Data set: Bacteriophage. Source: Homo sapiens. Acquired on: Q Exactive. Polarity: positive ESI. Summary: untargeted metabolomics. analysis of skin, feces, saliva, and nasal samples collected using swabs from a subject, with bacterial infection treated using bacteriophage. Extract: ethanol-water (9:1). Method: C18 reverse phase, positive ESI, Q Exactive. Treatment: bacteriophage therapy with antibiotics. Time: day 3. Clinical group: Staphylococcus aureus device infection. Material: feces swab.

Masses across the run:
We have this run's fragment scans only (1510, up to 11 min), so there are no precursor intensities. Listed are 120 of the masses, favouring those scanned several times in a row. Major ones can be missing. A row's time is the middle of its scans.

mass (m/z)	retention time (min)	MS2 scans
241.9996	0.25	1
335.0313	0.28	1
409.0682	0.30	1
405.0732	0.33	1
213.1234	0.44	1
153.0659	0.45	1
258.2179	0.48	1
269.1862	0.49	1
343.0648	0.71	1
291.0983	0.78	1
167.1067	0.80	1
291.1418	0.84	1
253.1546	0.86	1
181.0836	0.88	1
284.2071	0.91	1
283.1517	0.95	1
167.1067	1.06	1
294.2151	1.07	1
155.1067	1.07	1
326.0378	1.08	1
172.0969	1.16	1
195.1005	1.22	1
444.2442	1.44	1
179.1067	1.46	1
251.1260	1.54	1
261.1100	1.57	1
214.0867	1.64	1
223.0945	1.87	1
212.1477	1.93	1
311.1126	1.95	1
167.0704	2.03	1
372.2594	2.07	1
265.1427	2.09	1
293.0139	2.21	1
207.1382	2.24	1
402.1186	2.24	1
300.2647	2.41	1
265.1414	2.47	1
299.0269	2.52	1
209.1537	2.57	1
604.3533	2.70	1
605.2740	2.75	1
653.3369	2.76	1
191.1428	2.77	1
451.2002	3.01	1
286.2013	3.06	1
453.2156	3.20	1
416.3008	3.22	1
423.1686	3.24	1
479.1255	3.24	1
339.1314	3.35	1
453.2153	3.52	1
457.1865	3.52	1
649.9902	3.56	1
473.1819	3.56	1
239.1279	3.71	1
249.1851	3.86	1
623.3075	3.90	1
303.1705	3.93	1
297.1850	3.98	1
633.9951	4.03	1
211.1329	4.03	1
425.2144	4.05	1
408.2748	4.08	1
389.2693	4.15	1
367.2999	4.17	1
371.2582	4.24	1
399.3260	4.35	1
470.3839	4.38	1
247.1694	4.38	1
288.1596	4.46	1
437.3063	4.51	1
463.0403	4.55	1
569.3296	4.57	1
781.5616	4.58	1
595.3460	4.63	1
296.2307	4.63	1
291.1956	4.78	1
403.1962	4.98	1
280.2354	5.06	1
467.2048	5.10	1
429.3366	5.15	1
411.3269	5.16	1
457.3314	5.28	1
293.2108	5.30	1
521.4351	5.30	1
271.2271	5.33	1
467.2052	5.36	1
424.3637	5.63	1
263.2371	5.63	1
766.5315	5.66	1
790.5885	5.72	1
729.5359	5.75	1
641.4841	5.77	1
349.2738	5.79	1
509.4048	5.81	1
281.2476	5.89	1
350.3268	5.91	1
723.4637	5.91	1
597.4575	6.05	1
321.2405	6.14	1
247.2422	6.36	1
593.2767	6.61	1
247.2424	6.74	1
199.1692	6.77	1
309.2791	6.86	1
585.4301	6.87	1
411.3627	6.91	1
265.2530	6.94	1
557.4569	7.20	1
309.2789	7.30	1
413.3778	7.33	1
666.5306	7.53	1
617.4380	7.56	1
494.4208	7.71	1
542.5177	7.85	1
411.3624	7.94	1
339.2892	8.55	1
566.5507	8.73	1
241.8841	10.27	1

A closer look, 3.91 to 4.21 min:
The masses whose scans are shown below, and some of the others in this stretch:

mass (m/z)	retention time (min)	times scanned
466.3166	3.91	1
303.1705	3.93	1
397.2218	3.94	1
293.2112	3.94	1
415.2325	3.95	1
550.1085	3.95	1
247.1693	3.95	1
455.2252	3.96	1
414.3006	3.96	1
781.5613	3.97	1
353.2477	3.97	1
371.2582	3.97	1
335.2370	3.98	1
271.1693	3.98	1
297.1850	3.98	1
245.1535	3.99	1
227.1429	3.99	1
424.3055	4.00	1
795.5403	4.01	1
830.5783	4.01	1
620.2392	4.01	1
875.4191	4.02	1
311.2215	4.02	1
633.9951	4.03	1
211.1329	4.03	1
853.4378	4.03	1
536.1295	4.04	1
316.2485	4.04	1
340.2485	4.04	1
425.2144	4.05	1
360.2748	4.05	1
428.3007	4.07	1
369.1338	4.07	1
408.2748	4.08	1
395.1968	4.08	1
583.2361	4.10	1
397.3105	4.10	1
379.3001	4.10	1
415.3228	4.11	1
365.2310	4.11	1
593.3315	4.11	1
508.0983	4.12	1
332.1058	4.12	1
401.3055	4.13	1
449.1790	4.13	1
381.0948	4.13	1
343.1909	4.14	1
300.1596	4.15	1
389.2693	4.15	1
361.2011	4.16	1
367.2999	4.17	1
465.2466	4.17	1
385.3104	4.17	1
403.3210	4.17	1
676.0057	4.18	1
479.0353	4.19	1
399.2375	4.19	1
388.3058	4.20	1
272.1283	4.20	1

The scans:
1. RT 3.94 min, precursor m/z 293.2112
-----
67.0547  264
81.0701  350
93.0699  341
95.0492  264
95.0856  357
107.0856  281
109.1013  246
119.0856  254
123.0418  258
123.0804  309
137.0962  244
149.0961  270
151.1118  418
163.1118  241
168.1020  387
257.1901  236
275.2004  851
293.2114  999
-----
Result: The ion is C18H29O3+. (p = 1.00).
Assigned peaks:
- 293.2114 C18H29O3+ precursor
- 275.2004 C18H27O2+ (loss of H2O)
- 257.1901 C18H25O+ (loss of 2 H2O)
- 163.1118 C11H15O+ (loss of C7H14O2)
- 151.1118 C10H15O+ (loss of C8H14O2)
- 149.0961 C10H13O+ (loss of C8H16O2)
- 137.0962 C9H13O+ (loss of C9H16O2)
- 123.0804 C8H11O+ (loss of C10H18O2)
- 119.0856 C9H11+ (loss of C9H18O3)
- 109.1013 C8H13+ (loss of C10H16O3)
- 107.0856 C8H11+ (loss of C10H18O3)
- 95.0856 C7H11+ (loss of C11H18O3)
- 95.0492 C6H7O+ (loss of C12H22O2)
- 93.0699 C7H9+
- 81.0701 C6H9+
- 67.0547 C5H7+

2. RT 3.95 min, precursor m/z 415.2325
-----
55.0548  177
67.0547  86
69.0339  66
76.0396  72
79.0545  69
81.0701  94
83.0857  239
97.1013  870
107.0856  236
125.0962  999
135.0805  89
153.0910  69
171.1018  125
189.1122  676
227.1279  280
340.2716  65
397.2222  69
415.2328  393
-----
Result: The ion is C21H35O8+. (p = 0.94).
Assigned peaks:
- 415.2328 C21H35O8+ precursor
- 397.2222 C21H33O7+ (loss of H2O)
- 227.1279 C12H19O4+ (loss of C9H16O4)
- 189.1122 C9H17O4+
- 171.1018 C9H15O3+
- 153.0910 C9H13O2+
- 135.0805 C9H11O+
- 125.0962 C8H13O+
- 107.0856 C8H11+
- 97.1013 C7H13+
- 83.0857 C6H11+
- 81.0701 C6H9+
- 79.0545 C6H7+
- 69.0339 C4H5O+
- 67.0547 C5H7+
- 55.0548 C4H7+

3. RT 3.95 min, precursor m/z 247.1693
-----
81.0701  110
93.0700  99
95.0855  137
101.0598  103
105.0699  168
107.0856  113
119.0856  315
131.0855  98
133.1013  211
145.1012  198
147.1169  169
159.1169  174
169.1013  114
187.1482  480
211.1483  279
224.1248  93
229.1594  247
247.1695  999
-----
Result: The ion is C16H23O2+. (p = 1.00).
Assigned peaks:
- 247.1695 C16H23O2+ precursor
- 229.1594 C16H21O+ (loss of H2O)
- 211.1483 C16H19+ (loss of 2 H2O)
- 187.1482 C14H19+ (loss of C2H4O2)
- 169.1013 C13H13+
- 159.1169 C12H15+ (loss of C4H8O2)
- 147.1169 C11H15+ (loss of C5H8O2)
- 145.1012 C11H13+ (loss of C5H10O2)
- 133.1013 C10H13+ (loss of C6H10O2)
- 131.0855 C10H11+ (loss of C6H12O2)
- 119.0856 C9H11+ (loss of C7H12O2)
- 107.0856 C8H11+ (loss of C8H12O2)
- 105.0699 C8H9+ (loss of C8H14O2)
- 101.0598 C5H9O2+ (loss of C11H14)
- 95.0855 C7H11+ (loss of C9H12O2)
- 93.0700 C7H9+ (loss of C9H14O2)
- 81.0701 C6H9+ (loss of C10H14O2)

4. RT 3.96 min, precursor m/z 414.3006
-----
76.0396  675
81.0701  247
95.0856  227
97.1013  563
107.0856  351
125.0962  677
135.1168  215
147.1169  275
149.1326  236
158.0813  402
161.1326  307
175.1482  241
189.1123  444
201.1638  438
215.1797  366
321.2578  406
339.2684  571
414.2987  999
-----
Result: Ion formula probably C26H40NO3+. (p = 0.78).
Assigned peaks:
- 414.2987 C26H40NO3+ precursor
- 339.2684 C24H35O+ (loss of C2H5NO2)
- 321.2578 C24H33+ (loss of C2H7NO3)
- 215.1797 C16H23+ (loss of C10H17NO3)
- 201.1638 C15H21+
- 175.1482 C13H19+
- 161.1326 C12H17+
- 158.0813 C7H12NO3+
- 149.1326 C11H17+
- 147.1169 C11H15+
- 135.1168 C10H15+
- 125.0962 C8H13O+
- 107.0856 C8H11+
- 97.1013 C7H13+
- 95.0856 C7H11+
- 81.0701 C6H9+
- 76.0396 C2H6NO2+

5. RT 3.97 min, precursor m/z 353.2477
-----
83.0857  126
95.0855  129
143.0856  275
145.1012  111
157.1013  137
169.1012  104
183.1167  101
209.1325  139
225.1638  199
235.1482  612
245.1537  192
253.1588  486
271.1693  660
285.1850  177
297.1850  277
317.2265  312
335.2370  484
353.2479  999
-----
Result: The ion is C24H33O2+. (p = 0.99).
Assigned peaks:
- 353.2479 C24H33O2+ precursor
- 335.2370 C24H31O+ (loss of H2O)
- 317.2265 C24H29+ (loss of 2 H2O)
- 297.1850 C20H25O2+ (loss of C4H8)
- 285.1850 C19H25O2+ (loss of C5H8)
- 271.1693 C18H23O2+ (loss of C6H10)
- 253.1588 C18H21O+ (loss of C6H12O)
- 245.1537 C16H21O2+ (loss of C8H12)
- 235.1482 C18H19+ (loss of C6H14O2)
- 225.1638 C17H21+ (loss of C7H12O2)
- 209.1325 C16H17+ (loss of C8H16O2)
- 183.1167 C14H15+ (loss of C10H18O2)
- 169.1012 C13H13+ (loss of C11H20O2)
- 157.1013 C12H13+ (loss of C12H20O2)
- 145.1012 C11H13+
- 143.0856 C11H11+
- 95.0855 C7H11+
- 83.0857 C6H11+

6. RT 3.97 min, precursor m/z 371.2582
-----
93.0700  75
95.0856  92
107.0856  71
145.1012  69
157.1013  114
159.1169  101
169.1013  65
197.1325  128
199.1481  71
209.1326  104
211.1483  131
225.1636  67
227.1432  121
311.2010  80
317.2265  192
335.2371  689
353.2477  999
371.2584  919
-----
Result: The ion is C24H35O3+. (p = 1.00). Class: Steroids and steroid derivatives.
Assigned peaks:
- 371.2584 C24H35O3+ precursor
- 353.2477 C24H33O2+ (loss of H2O)
- 335.2371 C24H31O+ (loss of 2 H2O)
- 317.2265 C24H29+ (loss of 3 H2O)
- 311.2010 C21H27O2+ (loss of C3H8O)
- 227.1432 C16H19O+ (loss of C8H16O2)
- 225.1636 C17H21+ (loss of C7H14O3)
- 211.1483 C16H19+ (loss of C8H16O3)
- 209.1326 C16H17+ (loss of C8H18O3)
- 199.1481 C15H19+ (loss of C9H16O3)
- 197.1325 C15H17+ (loss of C9H18O3)
- 169.1013 C13H13+
- 159.1169 C12H15+
- 157.1013 C12H13+
- 145.1012 C11H13+
- 107.0856 C8H11+
- 95.0856 C7H11+
- 93.0700 C7H9+

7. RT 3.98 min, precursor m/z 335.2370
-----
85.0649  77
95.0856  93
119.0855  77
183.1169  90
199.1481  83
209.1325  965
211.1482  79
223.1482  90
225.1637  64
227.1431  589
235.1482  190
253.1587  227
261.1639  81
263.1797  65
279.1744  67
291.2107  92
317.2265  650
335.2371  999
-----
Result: Ion formula probably C24H31O+. Possibly formed in the source. (p = 0.85).
Assigned peaks:
- 335.2371 C24H31O+ precursor
- 317.2265 C24H29+ (loss of H2O)
- 291.2107 C22H27+ (loss of C2H4O)
- 279.1744 C20H23O+ (loss of C4H8)
- 263.1797 C20H23+ (loss of C4H8O)
- 261.1639 C20H21+ (loss of C4H10O)
- 253.1587 C18H21O+ (loss of C6H10)
- 235.1482 C18H19+ (loss of C6H12O)
- 227.1431 C16H19O+ (loss of C8H12)
- 225.1637 C17H21+ (loss of C7H10O)
- 223.1482 C17H19+ (loss of C7H12O)
- 211.1482 C16H19+ (loss of C8H12O)
- 209.1325 C16H17+ (loss of C8H14O)
- 199.1481 C15H19+ (loss of C9H12O)
- 183.1169 C14H15+ (loss of C10H16O)
- 119.0855 C9H11+
- 95.0856 C7H11+
- 85.0649 C5H9O+

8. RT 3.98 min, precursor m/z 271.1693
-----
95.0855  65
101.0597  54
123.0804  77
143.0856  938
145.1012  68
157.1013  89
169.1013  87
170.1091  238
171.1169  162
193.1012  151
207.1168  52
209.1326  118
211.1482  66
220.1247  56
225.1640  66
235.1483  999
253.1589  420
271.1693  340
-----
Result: The ion is C18H23O2+. (p = 0.99).
Assigned peaks:
- 271.1693 C18H23O2+ precursor
- 253.1589 C18H21O+ (loss of H2O)
- 235.1483 C18H19+ (loss of 2 H2O)
- 225.1640 C17H21+ (loss of CH2O2)
- 211.1482 C16H19+ (loss of C2H4O2)
- 209.1326 C16H17+ (loss of C2H6O2)
- 207.1168 C16H15+
- 193.1012 C15H13+
- 171.1169 C13H15+ (loss of C5H8O2)
- 170.1091 C13H14+•
- 169.1013 C13H13+ (loss of C5H10O2)
- 157.1013 C12H13+ (loss of C6H10O2)
- 145.1012 C11H13+ (loss of C7H10O2)
- 143.0856 C11H11+ (loss of C7H12O2)
- 123.0804 C8H11O+ (loss of C10H12O)
- 101.0597 C5H9O2+ (loss of C13H14)
- 95.0855 C7H11+ (loss of C11H12O2)

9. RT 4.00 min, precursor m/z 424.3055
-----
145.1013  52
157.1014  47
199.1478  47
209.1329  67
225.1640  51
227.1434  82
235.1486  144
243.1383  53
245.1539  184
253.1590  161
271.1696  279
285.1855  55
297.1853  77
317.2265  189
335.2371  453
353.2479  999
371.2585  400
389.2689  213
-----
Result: [M+NH4]+ of C24H38O5; best candidate, uncertain: 7-Ketodeoxycholic acid, CC(CCC(=O)O)C1CCC2C3C(=O)CC4CC(O)CCC4(C)C3CC(O)C12C. (p = 0.66).
Chance of each structure for C24H38O5 [M+NH4]+:
- 7-Ketodeoxycholic acid, CC(CCC(=O)O)C1CCC2C3C(=O)CC4CC(O)CCC4(C)C3CC(O)C12C: 0.66
- not listed: 0.34
Assigned peaks:
- 389.2689 C24H37O4+ (loss of H2O + NH3)
- 371.2585 C24H35O3+ (loss of 2 H2O + NH3)
- 353.2479 C24H33O2+
- 335.2371 C24H31O+
- 227.1434 C16H19O+
- 225.1640 C17H21+
- 209.1329 C16H17+
- 199.1478 C15H19+
- 157.1014 C12H13+
- 145.1013 C11H13+

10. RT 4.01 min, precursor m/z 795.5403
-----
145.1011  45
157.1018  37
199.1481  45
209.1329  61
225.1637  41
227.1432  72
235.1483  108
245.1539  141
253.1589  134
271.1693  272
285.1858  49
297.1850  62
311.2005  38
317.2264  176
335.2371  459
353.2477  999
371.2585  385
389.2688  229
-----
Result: Ion formula probably C48H75O9+. Another ion of the same compound would help confirm this. (p = 0.72).
Assigned peaks:
- 389.2688 C24H37O4+
- 371.2585 C24H35O3+
- 353.2477 C24H33O2+
- 335.2371 C24H31O+
- 317.2264 C24H29+
- 297.1850 C20H25O2+
- 285.1858 C19H25O2+
- 271.1693 C18H23O2+
- 253.1589 C18H21O+
- 245.1539 C16H21O2+
- 235.1483 C18H19+
- 227.1432 C16H19O+
- 225.1637 C17H21+
- 209.1329 C16H17+
- 199.1481 C15H19+
- 145.1011 C11H13+

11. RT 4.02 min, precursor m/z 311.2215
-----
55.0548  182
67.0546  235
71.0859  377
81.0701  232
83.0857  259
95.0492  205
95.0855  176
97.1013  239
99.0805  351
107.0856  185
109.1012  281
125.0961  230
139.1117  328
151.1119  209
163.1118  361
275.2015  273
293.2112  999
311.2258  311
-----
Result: The ion is C18H31O4+. (p = 1.00).
Assigned peaks:
- 293.2112 C18H29O3+ (loss of H2O)
- 275.2015 C18H27O2+ (loss of 2 H2O)
- 163.1118 C11H15O+ (loss of C7H16O3)
- 151.1119 C10H15O+ (loss of C8H16O3)
- 139.1117 C9H15O+ (loss of C9H16O3)
- 125.0961 C8H13O+ (loss of C10H18O3)
- 109.1012 C8H13+
- 107.0856 C8H11+
- 99.0805 C6H11O+
- 97.1013 C7H13+
- 95.0855 C7H11+
- 95.0492 C6H7O+
- 83.0857 C6H11+
- 81.0701 C6H9+
- 71.0859 C5H11+
- 67.0546 C5H7+
- 55.0548 C4H7+

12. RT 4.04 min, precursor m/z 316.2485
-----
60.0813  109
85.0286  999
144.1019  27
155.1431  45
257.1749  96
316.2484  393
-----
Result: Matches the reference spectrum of CAR 10:0: C17H33NO4, ion [M+H]+.
Assigned peaks:
- 316.2484 C17H34NO4+ precursor
- 257.1749 C14H25O4+ (loss of C3H9N)
- 155.1431 C10H19O+ (loss of C7H15NO3)
- 144.1019 C7H14NO2+ (loss of C10H20O2)
- 85.0286 C4H5O2+
- 60.0813 C3H10N+

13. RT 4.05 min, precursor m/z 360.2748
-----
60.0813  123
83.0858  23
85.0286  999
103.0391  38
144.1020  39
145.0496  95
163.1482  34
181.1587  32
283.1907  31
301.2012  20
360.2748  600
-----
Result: Fragments are those of a acylcarnitine. Mass fits CAR 12:0;O, C19H37NO5, as [M+H]+.
Assigned peaks:
- 360.2748 C19H38NO5+ precursor
- 145.0496 C6H9O4+
- 85.0286 C4H5O2+
- 60.0813 C3H10N+

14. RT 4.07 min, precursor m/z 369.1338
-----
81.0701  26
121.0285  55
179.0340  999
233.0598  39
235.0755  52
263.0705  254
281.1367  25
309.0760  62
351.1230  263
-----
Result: The ion is C21H21O6+. (p = 0.96).
Assigned peaks:
- 351.1230 C21H19O5+ (loss of H2O)
- 309.0760 C18H13O5+ (loss of C3H8O)
- 263.0705 C17H11O3+ (loss of C4H10O3)
- 235.0755 C16H11O2+ (loss of C5H10O4)
- 179.0340 C9H7O4+ (loss of C12H14O2)
- 121.0285 C7H5O2+

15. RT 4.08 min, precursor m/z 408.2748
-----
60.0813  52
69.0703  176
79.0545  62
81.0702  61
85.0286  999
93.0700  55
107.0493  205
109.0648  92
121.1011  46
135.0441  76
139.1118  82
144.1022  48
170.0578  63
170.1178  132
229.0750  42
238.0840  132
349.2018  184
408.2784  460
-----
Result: Level 3: CAR 16:4;O | C23H37NO5 | [M+H]+.
Assigned peaks:
- 408.2784 C23H38NO5+ precursor
- 349.2018 C20H29O5+ (loss of C3H9N)
- 238.0840 C12H14O5+•
- 170.1178 C9H16NO2+
- 144.1022 C7H14NO2+
- 139.1118 C9H15O+
- 135.0441 C8H7O2+
- 121.1011 C9H13+
- 109.0648 C7H9O+
- 107.0493 C7H7O+
- 93.0700 C7H9+
- 85.0286 C4H5O2+
- 81.0702 C6H9+
- 79.0545 C6H7+
- 69.0703 C5H9+
- 60.0813 C3H10N+

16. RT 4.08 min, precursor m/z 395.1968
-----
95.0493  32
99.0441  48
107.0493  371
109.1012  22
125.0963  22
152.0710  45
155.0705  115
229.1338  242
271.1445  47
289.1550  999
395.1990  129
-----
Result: Ion C23H27N2O4+, likely [M+H]+ of C23H26N2O4; structure open. (p = 0.95).
Assigned peaks:
- 395.1990 C23H27N2O4+ precursor
- 289.1550 C16H21N2O3+ (loss of C7H6O)
- 271.1445 C16H19N2O2+ (loss of C7H8O2)
- 229.1338 C14H17N2O+ (loss of C9H10O3)
- 155.0705 C8H11O3+
- 152.0710 C8H10NO2+
- 107.0493 C7H7O+
- 99.0441 C5H7O2+

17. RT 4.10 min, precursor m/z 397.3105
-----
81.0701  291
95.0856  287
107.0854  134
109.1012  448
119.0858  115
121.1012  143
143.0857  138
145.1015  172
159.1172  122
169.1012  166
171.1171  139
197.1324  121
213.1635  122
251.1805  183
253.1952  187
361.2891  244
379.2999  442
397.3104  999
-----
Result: The ion is C27H41O2+. (p = 1.00).
Assigned peaks:
- 397.3104 C27H41O2+ precursor
- 379.2999 C27H39O+ (loss of H2O)
- 361.2891 C27H37+ (loss of 2 H2O)
- 253.1952 C19H25+ (loss of C8H16O2)
- 251.1805 C19H23+ (loss of C8H18O2)
- 213.1635 C16H21+ (loss of C11H20O2)
- 197.1324 C15H17+
- 171.1171 C13H15+
- 169.1012 C13H13+
- 159.1172 C12H15+
- 145.1015 C11H13+
- 143.0857 C11H11+
- 121.1012 C9H13+
- 119.0858 C9H11+
- 109.1012 C8H13+
- 107.0854 C8H11+
- 95.0856 C7H11+
- 81.0701 C6H9+

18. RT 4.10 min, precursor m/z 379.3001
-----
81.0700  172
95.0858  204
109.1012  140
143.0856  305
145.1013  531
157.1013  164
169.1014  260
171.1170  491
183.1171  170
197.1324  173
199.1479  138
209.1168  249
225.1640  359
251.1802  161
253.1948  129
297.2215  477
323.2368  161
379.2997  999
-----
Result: The ion is C27H39O+. (p = 1.00). Class: Steroids and steroid derivatives.
Assigned peaks:
- 379.2997 C27H39O+ precursor
- 323.2368 C23H31O+ (loss of C4H8)
- 297.2215 C21H29O+ (loss of C6H10)
- 253.1948 C19H25+ (loss of C8H14O)
- 251.1802 C19H23+ (loss of C8H16O)
- 225.1640 C17H21+ (loss of C10H18O)
- 199.1479 C15H19+ (loss of C12H20O)
- 197.1324 C15H17+ (loss of C12H22O)
- 183.1171 C14H15+ (loss of C13H24O)
- 171.1170 C13H15+
- 169.1014 C13H13+
- 157.1013 C12H13+
- 145.1013 C11H13+
- 143.0856 C11H11+
- 109.1012 C8H13+
- 95.0858 C7H11+
- 81.0700 C6H9+

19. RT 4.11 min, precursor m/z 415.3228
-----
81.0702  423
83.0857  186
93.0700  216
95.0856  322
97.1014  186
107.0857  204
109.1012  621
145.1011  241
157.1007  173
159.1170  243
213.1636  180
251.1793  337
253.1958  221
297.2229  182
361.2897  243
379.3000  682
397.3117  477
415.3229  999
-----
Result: The ion is C27H43O3+. (p = 1.00).
Assigned peaks:
- 415.3229 C27H43O3+ precursor
- 379.3000 C27H39O+ (loss of 2 H2O)
- 361.2897 C27H37+ (loss of 3 H2O)
- 253.1958 C19H25+ (loss of C8H18O3)
- 213.1636 C16H21+
- 159.1170 C12H15+
- 157.1007 C12H13+
- 145.1011 C11H13+
- 109.1012 C8H13+
- 107.0857 C8H11+
- 97.1014 C7H13+
- 95.0856 C7H11+
- 93.0700 C7H9+
- 83.0857 C6H11+
- 81.0702 C6H9+

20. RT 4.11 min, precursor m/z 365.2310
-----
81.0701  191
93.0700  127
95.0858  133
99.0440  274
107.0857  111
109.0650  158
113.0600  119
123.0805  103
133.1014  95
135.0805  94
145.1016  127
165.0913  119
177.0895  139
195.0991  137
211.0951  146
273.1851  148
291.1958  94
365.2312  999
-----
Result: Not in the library, but it fragments like 5-(1,2,4a,5-tetramethyl-7-oxo-3,4,8,8a-tetrahydro-2H-naphthalen-1-yl)-3-methylpentanoic acid (CC1=CC(=O)CC2C1(C)CCC(C)C2(C)CCC(C)CC(=O)O) offset by +43.9898 = +CO2. That gives C21H32O5 ([M+H]+). Treat the relationship as a lead only.
Assigned peaks:
- 365.2312 C21H33O5+ precursor
- 165.0913 C10H13O2+
- 145.1016 C11H13+
- 135.0805 C9H11O+
- 133.1014 C10H13+
- 123.0805 C8H11O+
- 113.0600 C6H9O2+
- 109.0650 C7H9O+
- 107.0857 C8H11+
- 99.0440 C5H7O2+
- 95.0858 C7H11+
- 93.0700 C7H9+
- 81.0701 C6H9+

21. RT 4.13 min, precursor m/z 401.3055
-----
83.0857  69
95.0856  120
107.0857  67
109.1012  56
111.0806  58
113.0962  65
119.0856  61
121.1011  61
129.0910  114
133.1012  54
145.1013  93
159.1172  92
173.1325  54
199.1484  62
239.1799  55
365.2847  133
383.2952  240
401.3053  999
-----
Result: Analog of 9-acetyl-17-hydroxy-10,14-dimethyl-20-oxahexacyclo[11.9.0.0<2,10>.0<4,9>.0<14, 19>.0<19,21>]docosane (CC(=O)C12CCCCC1CC1C3CC4OC45CC(O)CCC5(C)C3CCC12C); mass difference +14.0157, +CH2. Ion C26H41O3+, neutral C26H40O3. The link is tentative.
Assigned peaks:
- 401.3053 C26H41O3+ precursor
- 383.2952 C26H39O2+ (loss of H2O)
- 365.2847 C26H37O+ (loss of 2 H2O)
- 239.1799 C18H23+ (loss of C8H18O3)
- 199.1484 C15H19+
- 173.1325 C13H17+
- 159.1172 C12H15+
- 145.1013 C11H13+
- 133.1012 C10H13+
- 121.1011 C9H13+
- 119.0856 C9H11+
- 109.1012 C8H13+
- 107.0857 C8H11+
- 95.0856 C7H11+

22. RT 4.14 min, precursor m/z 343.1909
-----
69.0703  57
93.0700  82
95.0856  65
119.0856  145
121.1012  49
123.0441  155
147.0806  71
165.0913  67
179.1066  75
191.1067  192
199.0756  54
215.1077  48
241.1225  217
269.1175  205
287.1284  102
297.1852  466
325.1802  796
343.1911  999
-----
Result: The ion is C21H27O4+. (p = 0.99).
Assigned peaks:
- 343.1911 C21H27O4+ precursor
- 325.1802 C21H25O3+ (loss of H2O)
- 297.1852 C20H25O2+ (loss of CH2O2)
- 287.1284 C17H19O4+ (loss of C4H8)
- 269.1175 C17H17O3+ (loss of C4H10O)
- 241.1225 C16H17O2+ (loss of C5H10O2)
- 215.1077 C14H15O2+ (loss of C7H12O2)
- 199.0756 C13H11O2+ (loss of C8H16O2)
- 191.1067 C12H15O2+ (loss of C9H12O2)
- 179.1066 C11H15O2+ (loss of C10H12O2)
- 165.0913 C10H13O2+ (loss of C11H14O2)
- 147.0806 C10H11O+ (loss of C11H16O3)
- 123.0441 C7H7O2+
- 121.1012 C9H13+
- 119.0856 C9H11+
- 95.0856 C7H11+
- 93.0700 C7H9+
- 69.0703 C5H9+

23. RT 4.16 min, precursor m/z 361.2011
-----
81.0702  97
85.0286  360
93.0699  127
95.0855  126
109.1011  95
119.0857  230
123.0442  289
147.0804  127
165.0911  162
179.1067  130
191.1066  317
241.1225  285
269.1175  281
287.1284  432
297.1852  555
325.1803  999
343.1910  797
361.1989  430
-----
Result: The ion is C21H29O5+. (p = 1.00).
Assigned peaks:
- 361.1989 C21H29O5+ precursor
- 343.1910 C21H27O4+ (loss of H2O)
- 325.1803 C21H25O3+ (loss of 2 H2O)
- 297.1852 C20H25O2+ (loss of CH2O2 + H2O)
- 287.1284 C17H19O4+ (loss of C4H10O)
- 241.1225 C16H17O2+ (loss of C5H12O3)
- 191.1066 C12H15O2+ (loss of C9H14O3)
- 179.1067 C11H15O2+ (loss of C10H14O3)
- 165.0911 C10H13O2+ (loss of C11H16O3)
- 147.0804 C10H11O+
- 123.0442 C7H7O2+
- 119.0857 C9H11+
- 109.1011 C8H13+
- 95.0855 C7H11+
- 93.0699 C7H9+
- 85.0286 C4H5O2+
- 81.0702 C6H9+

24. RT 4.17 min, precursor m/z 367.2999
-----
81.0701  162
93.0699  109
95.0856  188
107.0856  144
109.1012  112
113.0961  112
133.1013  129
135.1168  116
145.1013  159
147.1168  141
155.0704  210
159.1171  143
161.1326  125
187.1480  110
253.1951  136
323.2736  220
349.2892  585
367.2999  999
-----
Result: The ion is C26H39O+. (p = 0.97).
Assigned peaks:
- 367.2999 C26H39O+ precursor
- 349.2892 C26H37+ (loss of H2O)
- 323.2736 C24H35+ (loss of C2H4O)
- 253.1951 C19H25+ (loss of C7H14O)
- 187.1480 C14H19+ (loss of C12H20O)
- 161.1326 C12H17+
- 159.1171 C12H15+
- 147.1168 C11H15+
- 145.1013 C11H13+
- 135.1168 C10H15+
- 133.1013 C10H13+
- 113.0961 C7H13O+
- 109.1012 C8H13+
- 107.0856 C8H11+
- 95.0856 C7H11+
- 93.0699 C7H9+
- 81.0701 C6H9+

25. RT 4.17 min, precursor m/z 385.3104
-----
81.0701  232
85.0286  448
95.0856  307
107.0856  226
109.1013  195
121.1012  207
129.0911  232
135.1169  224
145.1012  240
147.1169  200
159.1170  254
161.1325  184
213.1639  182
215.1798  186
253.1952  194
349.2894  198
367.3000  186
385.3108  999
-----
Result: The ion is C26H41O2+. (p = 1.00).
Assigned peaks:
- 385.3108 C26H41O2+ precursor
- 367.3000 C26H39O+ (loss of H2O)
- 349.2894 C26H37+ (loss of 2 H2O)
- 253.1952 C19H25+ (loss of C7H16O2)
- 215.1798 C16H23+ (loss of C10H18O2)
- 213.1639 C16H21+ (loss of C10H20O2)
- 161.1325 C12H17+
- 159.1170 C12H15+
- 147.1169 C11H15+
- 145.1012 C11H13+
- 135.1169 C10H15+
- 129.0911 C7H13O2+
- 121.1012 C9H13+
- 109.1013 C8H13+
- 107.0856 C8H11+
- 95.0856 C7H11+
- 85.0286 C4H5O2+
- 81.0701 C6H9+

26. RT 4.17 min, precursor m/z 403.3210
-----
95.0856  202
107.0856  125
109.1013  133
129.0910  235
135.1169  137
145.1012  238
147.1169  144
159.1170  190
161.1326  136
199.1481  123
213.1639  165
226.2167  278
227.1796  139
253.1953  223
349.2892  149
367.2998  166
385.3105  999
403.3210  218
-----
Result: The ion is C26H43O3+. (p = 1.00).
Assigned peaks:
- 403.3210 C26H43O3+ precursor
- 385.3105 C26H41O2+ (loss of H2O)
- 367.2998 C26H39O+ (loss of 2 H2O)
- 349.2892 C26H37+ (loss of 3 H2O)
- 227.1796 C17H23+ (loss of C9H20O3)
- 213.1639 C16H21+ (loss of C10H22O3)
- 199.1481 C15H19+
- 161.1326 C12H17+
- 159.1170 C12H15+
- 147.1169 C11H15+
- 145.1012 C11H13+
- 135.1169 C10H15+
- 129.0910 C7H13O2+
- 109.1013 C8H13+
- 107.0856 C8H11+
- 95.0856 C7H11+

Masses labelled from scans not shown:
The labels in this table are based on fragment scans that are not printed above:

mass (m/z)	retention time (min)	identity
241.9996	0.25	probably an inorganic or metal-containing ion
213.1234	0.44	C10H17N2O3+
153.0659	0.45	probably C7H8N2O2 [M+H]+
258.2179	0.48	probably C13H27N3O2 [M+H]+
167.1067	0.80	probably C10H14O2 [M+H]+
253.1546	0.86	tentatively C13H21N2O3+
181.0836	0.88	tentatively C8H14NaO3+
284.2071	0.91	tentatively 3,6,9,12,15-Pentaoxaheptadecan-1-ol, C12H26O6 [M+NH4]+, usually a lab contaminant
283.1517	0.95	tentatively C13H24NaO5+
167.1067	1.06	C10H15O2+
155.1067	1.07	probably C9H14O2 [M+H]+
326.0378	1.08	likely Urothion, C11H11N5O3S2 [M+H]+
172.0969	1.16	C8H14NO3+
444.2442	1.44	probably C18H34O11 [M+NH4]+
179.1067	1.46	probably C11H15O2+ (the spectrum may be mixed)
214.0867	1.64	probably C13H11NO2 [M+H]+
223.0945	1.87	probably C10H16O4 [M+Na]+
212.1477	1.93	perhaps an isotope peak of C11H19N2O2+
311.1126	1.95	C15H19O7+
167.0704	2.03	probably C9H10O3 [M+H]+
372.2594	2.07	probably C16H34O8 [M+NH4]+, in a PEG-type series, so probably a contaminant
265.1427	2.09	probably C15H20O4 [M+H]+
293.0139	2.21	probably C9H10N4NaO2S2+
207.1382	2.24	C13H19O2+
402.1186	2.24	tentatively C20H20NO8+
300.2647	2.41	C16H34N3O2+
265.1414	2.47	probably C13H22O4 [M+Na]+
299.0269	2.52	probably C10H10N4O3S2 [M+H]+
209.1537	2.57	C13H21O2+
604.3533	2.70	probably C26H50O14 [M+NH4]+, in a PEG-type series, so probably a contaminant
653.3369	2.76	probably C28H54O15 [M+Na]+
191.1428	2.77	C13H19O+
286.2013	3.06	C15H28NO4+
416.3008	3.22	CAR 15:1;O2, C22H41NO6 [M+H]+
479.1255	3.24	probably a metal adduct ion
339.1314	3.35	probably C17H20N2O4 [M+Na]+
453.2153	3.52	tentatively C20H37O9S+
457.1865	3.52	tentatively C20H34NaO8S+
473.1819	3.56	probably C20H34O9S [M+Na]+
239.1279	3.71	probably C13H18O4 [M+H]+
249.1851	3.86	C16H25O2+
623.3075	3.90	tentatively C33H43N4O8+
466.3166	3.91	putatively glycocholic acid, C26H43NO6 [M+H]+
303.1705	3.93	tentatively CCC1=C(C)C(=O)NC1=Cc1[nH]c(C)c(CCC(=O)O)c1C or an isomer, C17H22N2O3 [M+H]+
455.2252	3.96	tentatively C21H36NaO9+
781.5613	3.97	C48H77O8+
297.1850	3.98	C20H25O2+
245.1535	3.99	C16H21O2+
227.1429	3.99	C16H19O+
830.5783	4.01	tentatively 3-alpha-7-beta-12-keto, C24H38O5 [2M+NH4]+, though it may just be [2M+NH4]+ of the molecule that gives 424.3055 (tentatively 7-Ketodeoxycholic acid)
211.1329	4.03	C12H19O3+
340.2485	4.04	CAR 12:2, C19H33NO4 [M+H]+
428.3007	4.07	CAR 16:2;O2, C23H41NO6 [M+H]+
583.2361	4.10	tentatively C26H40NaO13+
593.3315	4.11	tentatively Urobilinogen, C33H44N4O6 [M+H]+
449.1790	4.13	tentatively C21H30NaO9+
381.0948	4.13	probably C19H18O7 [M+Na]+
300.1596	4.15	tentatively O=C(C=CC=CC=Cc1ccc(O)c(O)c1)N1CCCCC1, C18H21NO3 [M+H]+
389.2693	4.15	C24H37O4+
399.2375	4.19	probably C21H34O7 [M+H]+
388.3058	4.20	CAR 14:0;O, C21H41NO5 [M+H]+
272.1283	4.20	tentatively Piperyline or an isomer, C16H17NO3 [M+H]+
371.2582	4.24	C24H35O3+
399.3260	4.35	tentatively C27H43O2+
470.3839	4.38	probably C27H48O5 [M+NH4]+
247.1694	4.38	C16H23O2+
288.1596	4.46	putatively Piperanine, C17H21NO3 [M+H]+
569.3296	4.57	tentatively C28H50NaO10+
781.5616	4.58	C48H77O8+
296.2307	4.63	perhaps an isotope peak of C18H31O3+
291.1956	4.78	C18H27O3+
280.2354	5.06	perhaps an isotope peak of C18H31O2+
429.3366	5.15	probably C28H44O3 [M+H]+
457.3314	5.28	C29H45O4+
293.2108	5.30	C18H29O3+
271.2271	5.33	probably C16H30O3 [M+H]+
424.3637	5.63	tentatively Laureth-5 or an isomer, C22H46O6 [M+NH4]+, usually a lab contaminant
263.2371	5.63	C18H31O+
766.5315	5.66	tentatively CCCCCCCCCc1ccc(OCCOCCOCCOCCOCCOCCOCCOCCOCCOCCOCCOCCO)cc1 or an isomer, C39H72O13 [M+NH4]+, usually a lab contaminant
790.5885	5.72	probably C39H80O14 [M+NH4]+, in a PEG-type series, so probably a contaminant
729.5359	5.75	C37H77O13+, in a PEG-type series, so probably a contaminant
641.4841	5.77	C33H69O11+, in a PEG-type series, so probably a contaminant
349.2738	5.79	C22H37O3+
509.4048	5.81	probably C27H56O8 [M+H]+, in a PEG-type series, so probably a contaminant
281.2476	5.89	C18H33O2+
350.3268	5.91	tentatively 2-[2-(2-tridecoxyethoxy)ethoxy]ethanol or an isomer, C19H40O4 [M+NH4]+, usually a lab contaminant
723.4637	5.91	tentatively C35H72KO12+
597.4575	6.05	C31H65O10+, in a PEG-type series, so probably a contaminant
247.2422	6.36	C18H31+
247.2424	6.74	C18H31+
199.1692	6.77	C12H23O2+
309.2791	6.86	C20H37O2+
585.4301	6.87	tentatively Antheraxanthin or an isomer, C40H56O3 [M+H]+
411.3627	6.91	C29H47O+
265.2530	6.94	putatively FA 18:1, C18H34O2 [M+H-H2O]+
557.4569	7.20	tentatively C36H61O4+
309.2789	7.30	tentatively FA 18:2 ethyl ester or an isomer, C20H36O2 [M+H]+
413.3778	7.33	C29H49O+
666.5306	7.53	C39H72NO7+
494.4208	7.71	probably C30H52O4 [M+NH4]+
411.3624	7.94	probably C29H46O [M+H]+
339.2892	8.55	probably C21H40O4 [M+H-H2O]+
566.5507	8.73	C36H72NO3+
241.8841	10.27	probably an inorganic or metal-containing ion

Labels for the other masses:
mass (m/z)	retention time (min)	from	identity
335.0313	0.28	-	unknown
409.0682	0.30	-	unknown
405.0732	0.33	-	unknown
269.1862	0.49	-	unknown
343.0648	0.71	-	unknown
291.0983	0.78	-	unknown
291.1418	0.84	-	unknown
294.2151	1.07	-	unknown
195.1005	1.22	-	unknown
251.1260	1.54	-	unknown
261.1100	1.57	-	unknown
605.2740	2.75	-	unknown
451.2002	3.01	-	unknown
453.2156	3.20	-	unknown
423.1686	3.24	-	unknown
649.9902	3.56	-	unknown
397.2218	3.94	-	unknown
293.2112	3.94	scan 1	C18H29O3+
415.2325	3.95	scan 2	C21H35O8+
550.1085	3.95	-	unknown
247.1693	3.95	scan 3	C16H23O2+
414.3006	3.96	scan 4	tentatively C26H40NO3+
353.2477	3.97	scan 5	C24H33O2+
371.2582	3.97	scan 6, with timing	probably [M+H-2H2O]+ of the molecule that gives 424.3055 (tentatively 7-Ketodeoxycholic acid)
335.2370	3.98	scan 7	tentatively C24H31O+
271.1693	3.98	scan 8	C18H23O2+
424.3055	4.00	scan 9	tentatively 7-Ketodeoxycholic acid, C24H38O5 [M+NH4]+
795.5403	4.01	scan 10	tentatively C48H75O9+
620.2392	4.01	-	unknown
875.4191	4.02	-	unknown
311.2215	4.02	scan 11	C18H31O4+
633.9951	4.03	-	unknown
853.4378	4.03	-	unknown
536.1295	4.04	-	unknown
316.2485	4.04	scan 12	putatively CAR 10:0, C17H33NO4 [M+H]+
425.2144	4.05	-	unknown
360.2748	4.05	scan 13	CAR 12:0;O, C19H37NO5 [M+H]+
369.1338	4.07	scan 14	C21H21O6+
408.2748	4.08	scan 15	CAR 16:4;O, C23H37NO5 [M+H]+
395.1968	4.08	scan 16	probably C23H26N2O4 [M+H]+
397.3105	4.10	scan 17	C27H41O2+
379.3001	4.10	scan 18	C27H39O+
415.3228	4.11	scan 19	C27H43O3+
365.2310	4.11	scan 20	probably C21H32O5 [M+H]+
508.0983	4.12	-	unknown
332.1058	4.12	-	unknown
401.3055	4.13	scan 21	C26H41O3+
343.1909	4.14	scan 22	C21H27O4+
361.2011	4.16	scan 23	C21H29O5+
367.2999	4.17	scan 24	C26H39O+
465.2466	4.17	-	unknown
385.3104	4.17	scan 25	C26H41O2+
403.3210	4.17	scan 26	C26H43O3+
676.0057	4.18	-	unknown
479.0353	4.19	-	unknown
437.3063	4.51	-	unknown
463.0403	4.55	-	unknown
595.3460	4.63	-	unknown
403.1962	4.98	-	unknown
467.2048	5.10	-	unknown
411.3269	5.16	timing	probably [M+H-H2O]+ of the molecule that gives 429.3366 (C28H44O3)
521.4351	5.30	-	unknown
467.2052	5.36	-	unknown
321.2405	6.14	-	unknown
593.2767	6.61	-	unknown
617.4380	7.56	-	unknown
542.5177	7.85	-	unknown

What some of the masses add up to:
- At 4.00 min, 2 masses probably come from one molecule, tentatively 7-Ketodeoxycholic acid (C24H38O5): 424.3055 [M+NH4]+ and 371.2582 [M+H-2H2O]+.
- At 5.15 min, 2 masses probably come from one molecule, C28H44O3: 429.3366 [M+H]+ and 411.3269 [M+H-H2O]+.